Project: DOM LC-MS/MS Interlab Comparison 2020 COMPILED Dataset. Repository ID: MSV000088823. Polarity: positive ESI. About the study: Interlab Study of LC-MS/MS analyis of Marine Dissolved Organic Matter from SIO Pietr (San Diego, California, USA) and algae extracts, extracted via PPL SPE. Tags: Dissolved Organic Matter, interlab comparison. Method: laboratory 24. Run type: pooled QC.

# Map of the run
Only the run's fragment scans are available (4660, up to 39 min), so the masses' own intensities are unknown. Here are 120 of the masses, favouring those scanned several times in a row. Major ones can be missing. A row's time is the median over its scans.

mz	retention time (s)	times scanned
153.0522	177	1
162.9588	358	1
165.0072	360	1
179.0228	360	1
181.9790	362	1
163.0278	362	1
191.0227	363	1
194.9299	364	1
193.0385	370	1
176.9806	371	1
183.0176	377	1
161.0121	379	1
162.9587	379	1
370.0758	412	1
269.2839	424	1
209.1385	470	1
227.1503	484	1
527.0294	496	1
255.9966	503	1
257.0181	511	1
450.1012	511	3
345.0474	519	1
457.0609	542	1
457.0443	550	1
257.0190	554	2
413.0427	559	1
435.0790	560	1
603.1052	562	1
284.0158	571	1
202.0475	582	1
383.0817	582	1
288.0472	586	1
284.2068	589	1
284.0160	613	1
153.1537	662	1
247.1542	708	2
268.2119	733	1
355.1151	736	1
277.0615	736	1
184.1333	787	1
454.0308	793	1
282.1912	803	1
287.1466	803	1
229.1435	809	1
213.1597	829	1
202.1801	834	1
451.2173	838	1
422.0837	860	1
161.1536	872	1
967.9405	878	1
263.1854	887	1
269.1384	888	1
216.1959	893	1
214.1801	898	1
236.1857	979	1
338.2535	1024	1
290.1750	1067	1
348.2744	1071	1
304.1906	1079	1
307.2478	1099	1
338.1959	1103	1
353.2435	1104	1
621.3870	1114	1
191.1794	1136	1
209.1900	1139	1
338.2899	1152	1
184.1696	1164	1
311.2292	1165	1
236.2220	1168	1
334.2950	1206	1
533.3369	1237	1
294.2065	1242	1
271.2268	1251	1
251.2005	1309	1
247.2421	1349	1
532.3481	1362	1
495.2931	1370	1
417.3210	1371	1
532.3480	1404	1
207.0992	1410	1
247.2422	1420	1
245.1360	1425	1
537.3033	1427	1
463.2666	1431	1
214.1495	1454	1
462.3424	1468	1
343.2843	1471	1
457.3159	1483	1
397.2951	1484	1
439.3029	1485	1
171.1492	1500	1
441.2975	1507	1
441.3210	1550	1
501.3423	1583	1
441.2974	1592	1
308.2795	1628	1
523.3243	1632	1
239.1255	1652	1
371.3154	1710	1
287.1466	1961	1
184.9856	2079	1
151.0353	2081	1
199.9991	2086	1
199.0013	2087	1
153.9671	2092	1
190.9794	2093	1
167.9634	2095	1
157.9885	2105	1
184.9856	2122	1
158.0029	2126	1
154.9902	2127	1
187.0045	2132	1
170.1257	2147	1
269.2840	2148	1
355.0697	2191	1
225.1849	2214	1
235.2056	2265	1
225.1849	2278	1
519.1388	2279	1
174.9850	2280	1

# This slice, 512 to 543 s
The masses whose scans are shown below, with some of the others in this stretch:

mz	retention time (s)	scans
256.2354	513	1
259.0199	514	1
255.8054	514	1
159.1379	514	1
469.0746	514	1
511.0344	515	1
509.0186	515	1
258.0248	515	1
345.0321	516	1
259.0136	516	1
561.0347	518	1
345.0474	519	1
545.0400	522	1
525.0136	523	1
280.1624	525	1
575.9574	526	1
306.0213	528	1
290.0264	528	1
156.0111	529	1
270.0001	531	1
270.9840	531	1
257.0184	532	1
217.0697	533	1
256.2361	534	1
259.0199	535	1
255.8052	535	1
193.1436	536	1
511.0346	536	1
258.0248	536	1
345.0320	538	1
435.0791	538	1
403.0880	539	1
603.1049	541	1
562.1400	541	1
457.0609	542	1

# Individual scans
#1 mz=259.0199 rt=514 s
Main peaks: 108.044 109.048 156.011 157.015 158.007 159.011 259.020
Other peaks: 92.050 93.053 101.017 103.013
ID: Not annotated.

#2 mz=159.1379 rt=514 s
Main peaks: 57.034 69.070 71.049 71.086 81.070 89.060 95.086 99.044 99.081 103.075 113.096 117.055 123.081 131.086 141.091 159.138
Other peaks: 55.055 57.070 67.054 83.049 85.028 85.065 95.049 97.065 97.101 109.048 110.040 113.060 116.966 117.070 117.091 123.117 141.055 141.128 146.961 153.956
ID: Likely formula C9H18O2 ([M+H]+, ion C9H19O2+).
Peaks: 159.138 C9H19O2+ (precursor) | 141.128 C9H17O+ (loss of H2O) | 123.117 C9H15+ (loss of 2 H2O) | 117.091 C6H13O2+ (loss of C3H6) | 113.096 C7H13O+ (loss of C2H6O) | 103.075 C5H11O2+ (loss of C4H8) | 99.081 C6H11O+ (loss of C3H8O) | 97.101 C7H13+ (loss of C2H6O2) | 97.065 C6H9O+ | 95.086 C7H11+ | 85.065 C5H9O+ (loss of C4H10O) | 83.049 C5H7O+ | 81.070 C6H9+ | 71.086 C5H11+ (loss of C4H8O2) | 71.049 C4H7O+ (loss of C5H12O) | 69.070 C5H9+ (loss of C4H10O2) | 67.054 C5H7+ | 57.070 C4H9+ | 57.034 C3H5O+ | 55.055 C4H7+
Ranked candidates for C9H18O2 [M+H]+: 7-methyloctanoic acid, CC(C)CCCCCC(=O)O: 0.03 | Perlargonic acid, CCCCCCCCC(=O)O: 0.03 | 6-methyloctanoic acid, CCC(C)CCCCC(=O)O: 0.03 | 4-Methyl-octanoic Acid, CCCCC(C)CCC(=O)O: 0.03 | something else: 0.88

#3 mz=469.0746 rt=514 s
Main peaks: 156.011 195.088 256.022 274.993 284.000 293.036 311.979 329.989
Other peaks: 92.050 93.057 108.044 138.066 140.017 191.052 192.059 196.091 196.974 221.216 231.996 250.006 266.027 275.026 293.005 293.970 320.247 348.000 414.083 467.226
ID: Low-mass fragments fit 138.066 C6H8N3O+, 108.044 C6H6NO+.

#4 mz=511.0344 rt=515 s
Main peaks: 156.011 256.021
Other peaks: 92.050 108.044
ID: The ion at 256.021 would be the monomer if this is a proton-bound dimer. Low-mass fragments fit 108.044 C6H6NO+, 92.050 C6H6N+.

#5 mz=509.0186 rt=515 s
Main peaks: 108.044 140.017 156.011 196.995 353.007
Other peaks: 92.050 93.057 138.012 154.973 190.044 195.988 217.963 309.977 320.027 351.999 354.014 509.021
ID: Low-mass fragments fit 108.044 C6H6NO+, 92.050 C6H6N+.

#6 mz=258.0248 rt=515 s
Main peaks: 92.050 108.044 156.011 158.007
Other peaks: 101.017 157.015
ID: No annotation.

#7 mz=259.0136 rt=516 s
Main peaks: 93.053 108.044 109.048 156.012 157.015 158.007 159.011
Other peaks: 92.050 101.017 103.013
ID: Low-mass fragments fit 108.044 C6H6NO+, 92.050 C6H6N+.

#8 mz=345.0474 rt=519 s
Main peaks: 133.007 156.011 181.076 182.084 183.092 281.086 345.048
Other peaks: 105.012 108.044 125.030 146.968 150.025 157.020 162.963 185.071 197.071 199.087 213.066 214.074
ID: Likely formula C15H12N4O2S2 ([M+H]+, ion C15H13N4O2S2+).
Peaks: 345.048 C15H13N4O2S2+ (precursor) | 281.086 C15H13N4S+ (loss of O2S) | 213.066 C12H9N2O2+ | 199.087 C12H11N2O+ | 197.071 C12H9N2O+ | 185.071 C11H9N2O+ | 183.092 C12H11N2+ | 182.084 C12H10N2+• | 162.963 C3H3N2O2S2+ | 157.020 C6H7NO2S+• | 156.011 C6H6NO2S+ | 146.968 C3H3N2OS2+ | 133.007 C3H5N2O2S+ | 108.044 C6H6NO+ | 105.012 C2H5N2OS+

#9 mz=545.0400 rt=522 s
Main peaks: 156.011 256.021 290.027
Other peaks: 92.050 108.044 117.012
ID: Low-mass fragments fit 108.044 C6H6NO+, 92.050 C6H6N+.

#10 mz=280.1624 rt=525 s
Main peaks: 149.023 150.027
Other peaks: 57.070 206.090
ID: [M+H]+ of C16H22O4; a weak lead is Dibutyl phthalate, CCCCOC(=O)c1ccccc1C(=O)OCCCC or something close to it. Class: Benzene and substituted derivatives. The selected precursor is its M+1 isotope peak.

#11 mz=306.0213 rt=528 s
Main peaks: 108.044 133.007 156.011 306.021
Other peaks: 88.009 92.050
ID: Formula C9H11N3O5S2 ([M+H]+), rings plus double bonds: 6. No structure assigned.
Peaks: 306.021 C9H12N3O5S2+ (precursor) | 156.011 C6H6NO2S+ | 133.007 C3H5N2O2S+ | 108.044 C6H6NO+ | 92.050 C6H6N+

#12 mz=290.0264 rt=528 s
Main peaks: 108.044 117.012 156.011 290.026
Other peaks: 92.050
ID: Likely formula C9H11N3O4S2 ([M+H]+, ion C9H12N3O4S2+). Class: Benzene and substituted derivatives.
Peaks: 290.026 C9H12N3O4S2+ (precursor) | 156.011 C6H6NO2S+ | 117.012 C3H5N2OS+ | 108.044 C6H6NO+ | 92.050 C6H6N+

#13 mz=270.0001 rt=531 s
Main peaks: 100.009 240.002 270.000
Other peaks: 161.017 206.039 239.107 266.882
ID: Ion C9H8N3O3S2+; neutral C9H7N3O3S2, RDBE 8; structure open.
Peaks: 270.000 C9H8N3O3S2+ (precursor) | 206.039 C9H8N3OS+ (loss of O2S) | 161.017 C8H5N2S+

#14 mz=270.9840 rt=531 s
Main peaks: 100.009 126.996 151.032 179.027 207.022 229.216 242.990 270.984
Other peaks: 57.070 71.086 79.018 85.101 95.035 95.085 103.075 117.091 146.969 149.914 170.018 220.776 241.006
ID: Ion formula probably C9H7N2O4S2+.
Peaks: 270.984 C9H7N2O4S2+ (precursor) | 242.990 C8H7N2O3S2+ (loss of CO) | 207.022 C9H7N2O2S+ (loss of O2S) | 179.027 C8H7N2OS+ (loss of CO3S) | 151.032 C7H7N2S+ | 146.969 C3H3N2OS2+ | 126.996 C4H3N2OS+ | 79.018 C5H3O+

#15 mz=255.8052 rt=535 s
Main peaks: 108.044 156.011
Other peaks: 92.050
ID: Unknown.

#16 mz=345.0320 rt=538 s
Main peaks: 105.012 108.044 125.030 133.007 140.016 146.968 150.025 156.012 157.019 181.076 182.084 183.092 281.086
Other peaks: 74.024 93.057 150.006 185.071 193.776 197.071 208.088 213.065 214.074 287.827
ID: Low-mass fragments fit 108.044 C6H6NO+, 74.024 C2H4NO2+.

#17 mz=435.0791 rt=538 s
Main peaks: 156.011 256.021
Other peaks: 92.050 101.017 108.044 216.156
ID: Low-mass fragments fit 108.044 C6H6NO+, 92.050 C6H6N+. Formula candidates: C18H19N4O5S2+ 0.46.

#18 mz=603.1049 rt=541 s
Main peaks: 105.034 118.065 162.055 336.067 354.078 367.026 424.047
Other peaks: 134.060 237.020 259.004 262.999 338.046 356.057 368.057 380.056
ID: Low-mass fragments fit 134.060 C8H8NO+, 118.065 C8H8N+.

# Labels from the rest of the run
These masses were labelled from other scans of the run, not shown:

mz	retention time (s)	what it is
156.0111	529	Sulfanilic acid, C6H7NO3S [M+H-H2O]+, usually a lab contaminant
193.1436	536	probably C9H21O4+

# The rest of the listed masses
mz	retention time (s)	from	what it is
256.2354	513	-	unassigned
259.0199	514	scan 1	unassigned
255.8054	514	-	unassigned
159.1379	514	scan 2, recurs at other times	probably C9H18O2 [M+H]+ (perhaps background, or a peak's tail)
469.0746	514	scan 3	unassigned
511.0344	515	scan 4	unassigned
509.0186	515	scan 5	unassigned
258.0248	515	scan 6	unassigned
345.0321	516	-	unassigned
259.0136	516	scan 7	unassigned
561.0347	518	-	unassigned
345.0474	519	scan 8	probably C15H12N4O2S2 [M+H]+
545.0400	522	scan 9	unassigned
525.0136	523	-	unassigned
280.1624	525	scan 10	perhaps an isotope peak of C16H23O4+
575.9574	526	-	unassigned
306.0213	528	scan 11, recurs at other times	probably C9H11N3O5S2 [M+H]+ (perhaps background, or a peak's tail)
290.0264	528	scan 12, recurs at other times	probably C9H11N3O4S2 [M+H]+ (perhaps background, or a peak's tail)
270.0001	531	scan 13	C9H8N3O3S2+
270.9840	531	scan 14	tentatively C9H7N2O4S2+
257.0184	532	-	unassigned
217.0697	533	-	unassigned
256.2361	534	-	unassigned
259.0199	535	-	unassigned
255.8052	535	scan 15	unassigned
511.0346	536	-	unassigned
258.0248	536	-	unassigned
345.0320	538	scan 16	unassigned
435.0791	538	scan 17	unassigned
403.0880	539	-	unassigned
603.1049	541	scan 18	unassigned
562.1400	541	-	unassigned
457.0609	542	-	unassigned